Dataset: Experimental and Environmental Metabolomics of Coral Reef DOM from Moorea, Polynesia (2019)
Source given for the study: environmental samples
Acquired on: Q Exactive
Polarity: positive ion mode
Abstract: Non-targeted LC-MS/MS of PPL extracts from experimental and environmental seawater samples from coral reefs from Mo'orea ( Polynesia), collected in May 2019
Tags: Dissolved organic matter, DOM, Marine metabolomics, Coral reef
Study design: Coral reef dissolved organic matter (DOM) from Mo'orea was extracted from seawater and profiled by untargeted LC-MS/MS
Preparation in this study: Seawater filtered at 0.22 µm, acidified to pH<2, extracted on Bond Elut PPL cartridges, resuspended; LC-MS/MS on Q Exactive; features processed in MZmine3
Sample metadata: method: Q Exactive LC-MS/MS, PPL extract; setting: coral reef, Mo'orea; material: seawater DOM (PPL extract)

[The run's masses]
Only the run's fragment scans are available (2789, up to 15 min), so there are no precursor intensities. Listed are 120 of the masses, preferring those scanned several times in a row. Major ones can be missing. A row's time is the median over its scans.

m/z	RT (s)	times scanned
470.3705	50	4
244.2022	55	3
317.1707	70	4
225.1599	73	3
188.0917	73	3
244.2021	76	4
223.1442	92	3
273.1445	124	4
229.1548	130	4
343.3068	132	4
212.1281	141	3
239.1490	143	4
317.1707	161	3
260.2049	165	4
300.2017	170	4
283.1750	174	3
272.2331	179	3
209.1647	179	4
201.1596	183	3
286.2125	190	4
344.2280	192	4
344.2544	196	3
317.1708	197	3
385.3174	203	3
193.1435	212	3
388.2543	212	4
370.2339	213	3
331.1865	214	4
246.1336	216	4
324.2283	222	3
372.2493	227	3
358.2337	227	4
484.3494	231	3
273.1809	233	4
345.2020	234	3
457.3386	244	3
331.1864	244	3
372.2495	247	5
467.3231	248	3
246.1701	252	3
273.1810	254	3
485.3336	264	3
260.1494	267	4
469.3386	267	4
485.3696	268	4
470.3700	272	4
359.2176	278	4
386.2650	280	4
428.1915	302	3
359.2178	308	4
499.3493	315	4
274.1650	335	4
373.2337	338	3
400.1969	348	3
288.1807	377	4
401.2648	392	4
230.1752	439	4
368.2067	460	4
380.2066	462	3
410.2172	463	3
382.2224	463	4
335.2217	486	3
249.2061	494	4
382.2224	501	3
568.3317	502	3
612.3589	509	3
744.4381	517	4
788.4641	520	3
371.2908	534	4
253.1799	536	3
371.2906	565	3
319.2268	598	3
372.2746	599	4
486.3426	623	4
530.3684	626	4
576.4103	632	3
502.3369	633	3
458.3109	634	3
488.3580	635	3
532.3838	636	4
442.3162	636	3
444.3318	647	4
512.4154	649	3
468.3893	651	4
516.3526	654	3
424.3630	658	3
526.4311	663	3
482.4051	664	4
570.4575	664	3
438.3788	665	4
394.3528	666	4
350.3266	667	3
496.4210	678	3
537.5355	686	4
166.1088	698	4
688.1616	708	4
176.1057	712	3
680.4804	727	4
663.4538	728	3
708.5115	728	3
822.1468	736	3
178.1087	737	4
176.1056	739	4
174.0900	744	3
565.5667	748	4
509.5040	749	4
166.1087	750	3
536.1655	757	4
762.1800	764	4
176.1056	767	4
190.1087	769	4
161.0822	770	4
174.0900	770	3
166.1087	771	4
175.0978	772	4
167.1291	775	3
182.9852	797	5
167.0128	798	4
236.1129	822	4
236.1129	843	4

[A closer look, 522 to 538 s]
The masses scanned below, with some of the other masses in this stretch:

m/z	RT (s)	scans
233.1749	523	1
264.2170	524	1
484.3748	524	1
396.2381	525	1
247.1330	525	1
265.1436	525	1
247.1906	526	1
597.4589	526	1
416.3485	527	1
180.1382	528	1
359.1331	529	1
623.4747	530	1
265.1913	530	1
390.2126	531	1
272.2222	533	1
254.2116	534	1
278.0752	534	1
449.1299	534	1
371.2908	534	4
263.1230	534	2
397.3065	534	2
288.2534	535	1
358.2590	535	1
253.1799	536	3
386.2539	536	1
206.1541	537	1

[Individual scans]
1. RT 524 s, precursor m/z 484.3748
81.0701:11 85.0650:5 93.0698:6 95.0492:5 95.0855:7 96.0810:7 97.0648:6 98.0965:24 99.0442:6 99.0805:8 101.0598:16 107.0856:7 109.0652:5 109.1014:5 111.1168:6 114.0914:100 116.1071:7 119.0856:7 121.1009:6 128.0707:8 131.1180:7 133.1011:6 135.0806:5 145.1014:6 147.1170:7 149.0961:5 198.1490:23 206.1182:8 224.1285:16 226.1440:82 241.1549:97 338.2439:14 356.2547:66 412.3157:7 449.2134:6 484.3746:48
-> Tentative formulas, best first: C26H50N3O5+, score 0.59. If right, neutral C26H49N3O5, [M+H]+. Assuming C26H50N3O5+: fragments: 356.2547 C18H34N3O4+, 338.2439 C18H32N3O3+, 241.1549 C12H21N2O3+, 226.1440 C12H20NO3+, 224.1285 C12H18NO3+, 206.1182 C12H16NO2+, 198.1490 C11H20NO2+, 149.0961 C10H13O+, 147.1170 C11H15+, 145.1014 C11H13+, 135.0806 C9H11O+, 133.1011 C10H13+, 131.1180 C6H15N2O+, 128.0707 C6H10NO2+, 121.1009 C9H13+, 119.0856 C9H11+, 116.1071 C6H14NO+, 114.0914 C6H12NO+, 111.1168 C8H15+, 109.1014 C8H13+, 109.0652 C7H9O+, 107.0856 C8H11+, 101.0598 C5H9O2+, 99.0805 C6H11O+, 99.0442 C5H7O2+, 98.0965 C6H12N+, 97.0648 C6H9O+, 96.0810 C6H10N+, 95.0855 C7H11+, 95.0492 C6H7O+, 93.0698 C7H9+, 85.0650 C5H9O+, 81.0701 C6H9+.

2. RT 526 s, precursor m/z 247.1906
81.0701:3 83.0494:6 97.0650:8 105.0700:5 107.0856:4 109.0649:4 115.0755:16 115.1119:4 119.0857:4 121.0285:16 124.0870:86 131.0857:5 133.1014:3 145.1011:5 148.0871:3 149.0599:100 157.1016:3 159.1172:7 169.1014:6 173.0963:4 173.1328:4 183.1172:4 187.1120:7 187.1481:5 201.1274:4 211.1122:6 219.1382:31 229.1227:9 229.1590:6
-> Best ion formula, uncertain: C13H27O4+. Another ion of the same compound would help confirm this.

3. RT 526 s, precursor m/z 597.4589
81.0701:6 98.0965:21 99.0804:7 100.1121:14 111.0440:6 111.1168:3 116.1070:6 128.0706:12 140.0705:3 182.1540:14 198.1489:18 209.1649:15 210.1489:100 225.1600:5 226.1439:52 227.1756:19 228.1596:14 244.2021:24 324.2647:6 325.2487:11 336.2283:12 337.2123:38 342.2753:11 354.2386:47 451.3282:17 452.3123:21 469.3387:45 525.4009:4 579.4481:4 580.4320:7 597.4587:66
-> Ion C32H61N4O6+, likely [M+H]+ of C32H60N4O6; structure open.
Peak assignments:
m/z 81.0701 C6H9+
m/z 98.0965 C6H12N+
m/z 99.0804 C6H11O+
m/z 100.1121 C6H14N+
m/z 111.0440 C6H7O2+
m/z 116.1070 C6H14NO+
m/z 128.0706 C6H10NO2+
m/z 182.1540 C11H20NO+
m/z 198.1489 C11H20NO2+
m/z 209.1649 C12H21N2O+
m/z 210.1489 C12H20NO2+
m/z 225.1600 C12H21N2O2+
m/z 226.1439 C12H20NO3+
m/z 227.1756 C12H23N2O2+
m/z 228.1596 C12H22NO3+
m/z 244.2021 C12H26N3O2+
m/z 324.2647 C18H34N3O2+
m/z 325.2487 C18H33N2O3+
m/z 336.2283 C18H30N3O3+
m/z 337.2123 C18H29N2O4+
m/z 342.2753 C18H36N3O3+
m/z 354.2386 C18H32N3O4+
m/z 451.3282 C24H43N4O4+ (loss of C8H18O2)
m/z 452.3123 C24H42N3O5+ (loss of C8H19NO)
m/z 469.3387 C24H45N4O5+ (loss of C8H16O)
m/z 525.4009 C28H53N4O5+ (loss of C4H8O)
m/z 580.4320 C32H58N3O6+ (loss of NH3)
m/z 597.4587 C32H61N4O6+ (precursor)

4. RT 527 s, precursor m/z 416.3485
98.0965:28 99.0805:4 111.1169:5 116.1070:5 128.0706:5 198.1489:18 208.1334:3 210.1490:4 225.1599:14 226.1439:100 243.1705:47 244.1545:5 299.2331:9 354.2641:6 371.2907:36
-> Tentative formulas, best first: C22H46N3O4+, score 0.54. Assuming C22H46N3O4+: peaks explained: 371.2907 C20H39N2O4+, 299.2331 C16H31N2O3+, 244.1545 C12H22NO4+, 243.1705 C12H23N2O3+, 226.1439 C12H20NO3+, 225.1599 C12H21N2O2+, 198.1489 C11H20NO2+, 128.0706 C6H10NO2+, 116.1070 C6H14NO+, 111.1169 C8H15+, 98.0965 C6H12N+. Mass differences fit C2H7N to 371.2907.

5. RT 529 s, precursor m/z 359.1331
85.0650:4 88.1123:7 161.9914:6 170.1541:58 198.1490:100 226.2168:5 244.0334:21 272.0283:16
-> Low-mass fragments fit 88.1123 C5H14N+.

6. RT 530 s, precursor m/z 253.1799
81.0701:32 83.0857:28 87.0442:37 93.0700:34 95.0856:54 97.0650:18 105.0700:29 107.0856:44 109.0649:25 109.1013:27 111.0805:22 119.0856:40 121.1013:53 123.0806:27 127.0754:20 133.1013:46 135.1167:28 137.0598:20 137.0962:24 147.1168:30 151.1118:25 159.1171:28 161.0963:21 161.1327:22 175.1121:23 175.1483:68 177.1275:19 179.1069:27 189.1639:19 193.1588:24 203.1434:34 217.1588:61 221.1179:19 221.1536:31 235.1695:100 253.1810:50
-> Ion C15H25O3+, likely [M+H]+ of C15H24O3; structure open.
Peak assignments:
m/z 81.0701 C6H9+ (loss of C9H16O3)
m/z 83.0857 C6H11+ (loss of C9H14O3)
m/z 87.0442 C4H7O2+ (loss of C11H18O)
m/z 93.0700 C7H9+ (loss of C8H16O3)
m/z 95.0856 C7H11+ (loss of C8H14O3)
m/z 97.0650 C6H9O+ (loss of C9H16O2)
m/z 105.0700 C8H9+ (loss of C7H16O3)
m/z 107.0856 C8H11+ (loss of C7H14O3)
m/z 109.0649 C7H9O+ (loss of C8H16O2)
m/z 109.1013 C8H13+ (loss of C7H12O3)
m/z 111.0805 C7H11O+ (loss of C8H14O2)
m/z 119.0856 C9H11+ (loss of C6H14O3)
m/z 121.1013 C9H13+ (loss of C6H12O3)
m/z 123.0806 C8H11O+ (loss of C7H14O2)
m/z 127.0754 C7H11O2+ (loss of C8H14O)
m/z 133.1013 C10H13+ (loss of C5H12O3)
m/z 135.1167 C10H15+ (loss of C5H10O3)
m/z 137.0598 C8H9O2+ (loss of C7H16O)
m/z 137.0962 C9H13O+ (loss of C6H12O2)
m/z 147.1168 C11H15+ (loss of C4H10O3)
m/z 151.1118 C10H15O+ (loss of C5H10O2)
m/z 159.1171 C12H15+
m/z 161.1327 C12H17+ (loss of C3H8O3)
m/z 175.1121 C12H15O+
m/z 175.1483 C13H19+ (loss of C2H6O3)
m/z 177.1275 C12H17O+ (loss of C3H8O2)
m/z 179.1069 C11H15O2+ (loss of C4H10O)
m/z 189.1639 C14H21+ (loss of CH2O2 + H2O)
m/z 193.1588 C13H21O+ (loss of C2H4O2)
m/z 203.1434 C14H19O+
m/z 217.1588 C15H21O+ (loss of 2 H2O)
m/z 221.1536 C14H21O2+ (loss of CH4O)
m/z 235.1695 C15H23O2+ (loss of H2O)
m/z 253.1810 C15H25O3+ (precursor)
Structure candidates for C15H24O3 [M+H]+, most likely first:
0.20 7-methylidene-10-oxo-4-propan-2-ylundec-5-enoic acid, C=C(C=CC(CCC(=O)O)C(C)C)CCC(C)=O
0.10 tricinonoic acid, C=C(C=CC(CCC(C)=O)C(C)C)CCC(=O)O
0.70 not listed

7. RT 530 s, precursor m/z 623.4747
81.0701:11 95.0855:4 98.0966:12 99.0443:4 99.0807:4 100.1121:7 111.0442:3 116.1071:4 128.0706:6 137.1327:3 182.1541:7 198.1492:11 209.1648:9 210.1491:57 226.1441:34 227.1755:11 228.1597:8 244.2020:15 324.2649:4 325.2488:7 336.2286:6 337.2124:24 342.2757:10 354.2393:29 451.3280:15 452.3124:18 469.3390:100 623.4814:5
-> Tentative formulas, best first: C34H63N4O6+, score 0.09. Low-mass fragments fit 128.0706 C6H10NO2+, 100.1121 C6H14N+, 98.0966 C6H12N+, 81.0701 C6H9+.

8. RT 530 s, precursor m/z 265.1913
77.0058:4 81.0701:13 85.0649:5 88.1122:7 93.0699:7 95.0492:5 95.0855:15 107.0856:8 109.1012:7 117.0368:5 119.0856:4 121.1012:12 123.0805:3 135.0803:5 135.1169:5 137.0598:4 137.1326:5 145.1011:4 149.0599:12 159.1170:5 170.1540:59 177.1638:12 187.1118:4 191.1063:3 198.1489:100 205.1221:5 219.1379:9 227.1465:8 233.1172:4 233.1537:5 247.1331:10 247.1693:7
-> Best ion formula, uncertain: C15H25N2O2+.
Peak assignments:
m/z 81.0701 C6H9+ (loss of C9H16N2O2)
m/z 85.0649 C5H9O+ (loss of C10H16N2O)
m/z 88.1122 C5H14N+ (loss of C10H11NO2)
m/z 93.0699 C7H9+ (loss of C8H16N2O2)
m/z 95.0492 C6H7O+ (loss of C9H18N2O)
m/z 95.0855 C7H11+ (loss of C8H14N2O2)
m/z 107.0856 C8H11+ (loss of C7H14N2O2)
m/z 109.1012 C8H13+ (loss of C7H12N2O2)
m/z 121.1012 C9H13+ (loss of C6H12N2O2)
m/z 135.0803 C9H11O+ (loss of C6H14N2O)
m/z 135.1169 C10H15+ (loss of C5H10N2O2)
m/z 137.1326 C10H17+ (loss of C5H8N2O2)
m/z 149.0599 C9H9O2+ (loss of C6H16N2)
m/z 159.1170 C12H15+ (loss of C3H10N2O2)
m/z 170.1540 C10H20NO+ (loss of C5H5NO)
m/z 177.1638 C13H21+ (loss of C2H4N2O2)
m/z 187.1118 C13H15O+
m/z 198.1489 C11H20NO2+ (loss of C4H5N)
m/z 205.1221 C13H17O2+ (loss of C2H8N2)
m/z 219.1379 C14H19O2+ (loss of CH6N2)

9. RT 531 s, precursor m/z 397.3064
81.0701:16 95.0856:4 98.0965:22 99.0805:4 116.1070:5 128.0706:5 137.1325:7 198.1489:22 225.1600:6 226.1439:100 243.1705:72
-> Ion C22H41N2O4+, likely [M+H]+ of C22H40N2O4; structure open.
Peak assignments:
m/z 81.0701 C6H9+
m/z 98.0965 C6H12N+
m/z 116.1070 C6H14NO+
m/z 128.0706 C6H10NO2+
m/z 137.1325 C10H17+
m/z 198.1489 C11H20NO2+ (loss of C11H21NO2)
m/z 225.1600 C12H21N2O2+ (loss of C10H20O2)
m/z 226.1439 C12H20NO3+ (loss of C10H21NO)
m/z 243.1705 C12H23N2O3+ (loss of C10H18O)

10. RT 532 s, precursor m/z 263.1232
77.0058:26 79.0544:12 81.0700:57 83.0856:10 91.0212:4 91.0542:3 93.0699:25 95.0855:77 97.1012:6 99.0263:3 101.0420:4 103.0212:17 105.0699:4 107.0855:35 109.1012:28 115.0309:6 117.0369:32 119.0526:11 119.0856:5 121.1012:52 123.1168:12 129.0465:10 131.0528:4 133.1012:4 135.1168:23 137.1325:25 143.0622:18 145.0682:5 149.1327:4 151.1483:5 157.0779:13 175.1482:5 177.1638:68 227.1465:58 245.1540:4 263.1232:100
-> Best ion formula, uncertain: C13H24ClOS+.
Peak assignments:
m/z 77.0058 C2H5OS+ (loss of C11H19Cl)
m/z 79.0544 C6H7+
m/z 81.0700 C6H9+ (loss of C7H15ClOS)
m/z 83.0856 C6H11+ (loss of C7H13ClOS)
m/z 91.0212 C3H7OS+ (loss of C10H17Cl)
m/z 91.0542 C7H7+
m/z 93.0699 C7H9+
m/z 95.0855 C7H11+ (loss of C6H13ClOS)
m/z 97.1012 C7H13+ (loss of C6H11ClOS)
m/z 99.0263 C5H7S+ (loss of C8H17ClO)
m/z 101.0420 C5H9S+ (loss of C8H15ClO)
m/z 103.0212 C4H7OS+ (loss of C9H17Cl)
m/z 105.0699 C8H9+
m/z 107.0855 C8H11+
m/z 109.1012 C8H13+ (loss of C5H11ClOS)
m/z 115.0309 C6H8Cl+ (loss of C7H16OS)
m/z 117.0369 C5H9OS+ (loss of C8H15Cl)
m/z 119.0526 C5H11OS+ (loss of C8H13Cl)
m/z 119.0856 C9H11+
m/z 121.1012 C9H13+
m/z 123.1168 C9H15+ (loss of C4H9ClOS)
m/z 129.0465 C7H10Cl+ (loss of C6H14OS)
m/z 131.0528 C6H11OS+ (loss of C7H13Cl)
m/z 133.1012 C10H13+
m/z 135.1168 C10H15+
m/z 137.1325 C10H17+ (loss of C3H7ClOS)
m/z 143.0622 C8H12Cl+ (loss of C5H12OS)
m/z 149.1327 C11H17+
m/z 151.1483 C11H19+ (loss of C2H5ClOS)
m/z 157.0779 C9H14Cl+ (loss of C4H10OS)
m/z 175.1482 C13H19+
m/z 177.1638 C13H21+
m/z 227.1465 C13H23OS+ (loss of HCl)
m/z 263.1232 C13H24ClOS+ (precursor)

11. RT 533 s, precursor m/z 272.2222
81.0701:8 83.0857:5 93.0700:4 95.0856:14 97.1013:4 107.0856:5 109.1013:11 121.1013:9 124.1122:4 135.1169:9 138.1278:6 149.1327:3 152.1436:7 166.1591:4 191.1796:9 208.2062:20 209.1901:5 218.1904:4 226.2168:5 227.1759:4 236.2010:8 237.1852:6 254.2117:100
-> Ion C15H30NO3+, likely [M+H]+ of C15H29NO3; structure open.
Peak assignments:
m/z 81.0701 C6H9+ (loss of C9H21NO3)
m/z 83.0857 C6H11+ (loss of C9H19NO3)
m/z 95.0856 C7H11+ (loss of C8H19NO3)
m/z 97.1013 C7H13+ (loss of C8H17NO3)
m/z 107.0856 C8H11+
m/z 109.1013 C8H13+ (loss of C7H17NO3)
m/z 121.1013 C9H13+
m/z 135.1169 C10H15+
m/z 138.1278 C9H16N+ (loss of C6H14O3)
m/z 152.1436 C10H18N+ (loss of C5H12O3)
m/z 166.1591 C11H20N+ (loss of C4H10O3)
m/z 191.1796 C14H23+
m/z 208.2062 C14H26N+ (loss of CH2O2 + H2O)
m/z 209.1901 C14H25O+ (loss of CH5NO2)
m/z 226.2168 C14H28NO+ (loss of CH2O2)
m/z 236.2010 C15H26NO+ (loss of 2 H2O)
m/z 237.1852 C15H25O2+ (loss of H2O + NH3)
m/z 254.2117 C15H28NO2+ (loss of H2O)
Structure candidates for C15H29NO3 [M+H]+, most likely first:
0.16 15-amino-15-oxopentadecanoic acid, NC(=O)CCCCCCCCCCCCCC(=O)O (in silico)
0.84 not listed

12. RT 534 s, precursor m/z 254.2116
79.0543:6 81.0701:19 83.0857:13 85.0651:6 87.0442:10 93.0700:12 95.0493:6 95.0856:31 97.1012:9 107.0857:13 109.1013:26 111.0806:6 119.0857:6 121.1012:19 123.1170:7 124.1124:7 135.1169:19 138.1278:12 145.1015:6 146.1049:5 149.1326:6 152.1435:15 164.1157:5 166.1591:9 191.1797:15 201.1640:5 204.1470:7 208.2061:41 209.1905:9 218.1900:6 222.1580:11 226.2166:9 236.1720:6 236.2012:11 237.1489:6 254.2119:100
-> Comes out with scan 11, and the two masses fit one molecule, C15H29NO3, as [M+H]+ there and [M+H-H2O]+ here. So this ion is probably C15H28NO2+.
Peak assignments:
m/z 79.0543 C6H7+ (loss of C9H21NO2)
m/z 81.0701 C6H9+ (loss of C9H19NO2)
m/z 83.0857 C6H11+ (loss of C9H17NO2)
m/z 85.0651 C5H9O+ (loss of C10H19NO)
m/z 87.0442 C4H7O2+ (loss of C11H21N)
m/z 93.0700 C7H9+ (loss of C8H19NO2)
m/z 95.0493 C6H7O+ (loss of C9H21NO)
m/z 95.0856 C7H11+ (loss of C8H17NO2)
m/z 97.1012 C7H13+ (loss of C8H15NO2)
m/z 107.0857 C8H11+ (loss of C7H17NO2)
m/z 109.1013 C8H13+ (loss of C7H15NO2)
m/z 111.0806 C7H11O+ (loss of C8H17NO)
m/z 119.0857 C9H11+
m/z 121.1012 C9H13+ (loss of C6H15NO2)
m/z 123.1170 C9H15+ (loss of C6H13NO2)
m/z 124.1124 C8H14N+ (loss of C7H14O2)
m/z 135.1169 C10H15+ (loss of C5H13NO2)
m/z 138.1278 C9H16N+ (loss of C6H12O2)
m/z 149.1326 C11H17+ (loss of C4H11NO2)
m/z 152.1435 C10H18N+ (loss of C5H10O2)
m/z 166.1591 C11H20N+ (loss of C4H8O2)
m/z 191.1797 C14H23+ (loss of CH5NO2)
m/z 201.1640 C15H21+ (loss of 2 H2O + NH3)
m/z 208.2061 C14H26N+ (loss of CH2O2)
m/z 209.1905 C14H25O+ (loss of CH3NO)
m/z 218.1900 C15H24N+ (loss of 2 H2O)
m/z 226.2166 C14H28NO+ (loss of CO)
m/z 236.2012 C15H26NO+ (loss of H2O)
m/z 254.2119 C15H28NO2+ (precursor)

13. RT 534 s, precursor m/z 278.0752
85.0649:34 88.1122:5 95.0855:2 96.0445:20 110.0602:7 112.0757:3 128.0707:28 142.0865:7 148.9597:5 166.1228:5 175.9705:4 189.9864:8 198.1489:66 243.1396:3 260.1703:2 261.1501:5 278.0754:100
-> Best ion formula, uncertain: C11H21BrNO2+.
Peak assignments:
m/z 85.0649 C5H9O+ (loss of C6H12BrNO)
m/z 88.1122 C5H14N+ (loss of C6H7BrO2)
m/z 96.0445 C5H6NO+
m/z 110.0602 C6H8NO+
m/z 112.0757 C6H10NO+ (loss of C5H11BrO)
m/z 128.0707 C6H10NO2+ (loss of C5H11Br)
m/z 142.0865 C7H12NO2+ (loss of C4H9Br)
m/z 148.9597 C4H6BrO+ (loss of C7H15NO)
m/z 166.1228 C10H16NO+
m/z 175.9705 C5H7BrNO+ (loss of C6H14O)
m/z 189.9864 C6H9BrNO+ (loss of C5H12O)
m/z 198.1489 C11H20NO2+ (loss of HBr)
m/z 278.0754 C11H21BrNO2+ (precursor)

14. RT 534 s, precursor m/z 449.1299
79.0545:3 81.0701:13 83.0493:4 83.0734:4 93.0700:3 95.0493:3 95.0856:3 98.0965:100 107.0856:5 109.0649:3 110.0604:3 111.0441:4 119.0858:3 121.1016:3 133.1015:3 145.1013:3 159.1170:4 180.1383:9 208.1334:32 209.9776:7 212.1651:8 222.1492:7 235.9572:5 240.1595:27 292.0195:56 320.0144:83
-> Tentative formulas, best first: C22H26ClN2O4S+, score 0.45. Low-mass fragments fit 98.0965 C6H12N+, 81.0701 C6H9+.

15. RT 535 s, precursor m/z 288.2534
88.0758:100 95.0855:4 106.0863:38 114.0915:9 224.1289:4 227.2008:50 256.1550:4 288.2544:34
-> Tentative: Lauryl diethanolamide (C16H33NO3, [M+H]+), CCCCCCCCCCCC(=O)N(CCO)CCO, or a close isomer. Branching and double-bond position are not determined by this spectrum.
Peak assignments:
m/z 88.0758 C4H10NO+
m/z 95.0855 C7H11+
m/z 106.0863 C4H12NO2+ (loss of C12H22O)
m/z 227.2008 C14H27O2+ (loss of C2H7NO)
m/z 288.2544 C16H34NO3+ (precursor)

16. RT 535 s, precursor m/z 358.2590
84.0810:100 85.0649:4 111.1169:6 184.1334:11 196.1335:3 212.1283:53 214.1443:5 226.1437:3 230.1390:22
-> Best ion formula, uncertain: C19H36NO5+.
Peak assignments:
m/z 84.0810 C5H10N+
m/z 85.0649 C5H9O+
m/z 111.1169 C8H15+
m/z 184.1334 C10H18NO2+ (loss of C9H18O3)
m/z 212.1283 C11H18NO3+ (loss of C8H18O2)
m/z 214.1443 C11H20NO3+ (loss of C8H16O2)
m/z 230.1390 C11H20NO4+ (loss of C8H16O)

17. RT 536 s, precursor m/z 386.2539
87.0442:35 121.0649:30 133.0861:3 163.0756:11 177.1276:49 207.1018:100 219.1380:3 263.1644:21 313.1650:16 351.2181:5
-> [M+NH4]+ of C20H32O6, probably Cc1cc(CCC(=O)OCCOCCOCCO)cc(C(C)(C)C)c1O. Class: Benzene and substituted derivatives.
Peak assignments:
m/z 87.0442 C4H7O2+
m/z 121.0649 C8H9O+
m/z 163.0756 C10H11O2+
m/z 177.1276 C12H17O+ (piece *Cc1cc(C)c(O)c(C(C)(C)C)c1)
m/z 207.1018 C12H15O3+
m/z 313.1650 C16H25O6+ (piece *c1cc(CCC(=O)OCCOCCOCCO)cc(C)c1O)
Structure candidates for C20H32O6 [M+NH4]+, most likely first:
0.79 Cc1cc(CCC(=O)OCCOCCOCCO)cc(C(C)(C)C)c1O
0.21 not listed

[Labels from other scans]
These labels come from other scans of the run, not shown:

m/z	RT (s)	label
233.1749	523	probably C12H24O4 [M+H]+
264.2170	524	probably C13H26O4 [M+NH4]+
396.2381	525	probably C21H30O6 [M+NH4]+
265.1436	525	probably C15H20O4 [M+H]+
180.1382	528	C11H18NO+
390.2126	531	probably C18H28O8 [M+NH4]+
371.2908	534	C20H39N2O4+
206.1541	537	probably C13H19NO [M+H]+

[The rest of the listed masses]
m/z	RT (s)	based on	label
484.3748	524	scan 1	unknown
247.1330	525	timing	probably [M+H-H2O]+ of the molecule that gives 265.1436 (C15H20O4)
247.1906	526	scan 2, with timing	probably [M+H]+ of the molecule that gives 264.2170 (C13H26O4)
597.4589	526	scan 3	probably C32H60N4O6 [M+H]+
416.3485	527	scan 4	unknown
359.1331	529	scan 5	unknown
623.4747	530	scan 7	unknown
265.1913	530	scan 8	tentatively C15H25N2O2+
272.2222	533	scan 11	probably C15H29NO3 [M+H]+
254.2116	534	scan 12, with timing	probably [M+H-H2O]+ of the molecule that gives 272.2222 (C15H29NO3)
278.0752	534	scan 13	tentatively C11H21BrNO2+
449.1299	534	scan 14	unknown
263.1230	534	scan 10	tentatively C13H24ClOS+
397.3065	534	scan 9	probably C22H40N2O4 [M+H]+
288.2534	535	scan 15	tentatively Lauryl diethanolamide or an isomer, C16H33NO3 [M+H]+, usually a lab contaminant
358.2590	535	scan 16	tentatively C19H36NO5+
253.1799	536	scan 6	probably C15H24O3 [M+H]+
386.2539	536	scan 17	likely Cc1cc(CCC(=O)OCCOCCOCCO)cc(C(C)(C)C)c1O, C20H32O6 [M+NH4]+, usually a lab contaminant

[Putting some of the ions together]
- At 524 s, 2 masses probably come from one molecule, C13H26O4: 264.2170 [M+NH4]+ and 247.1906 [M+H]+.
- At 525 s, 2 masses probably come from one molecule, C15H20O4: 265.1436 [M+H]+ and 247.1330 [M+H-H2O]+.
- At 533 s, 2 masses probably come from one molecule, C15H29NO3: 272.2222 [M+H]+ and 254.2116 [M+H-H2O]+.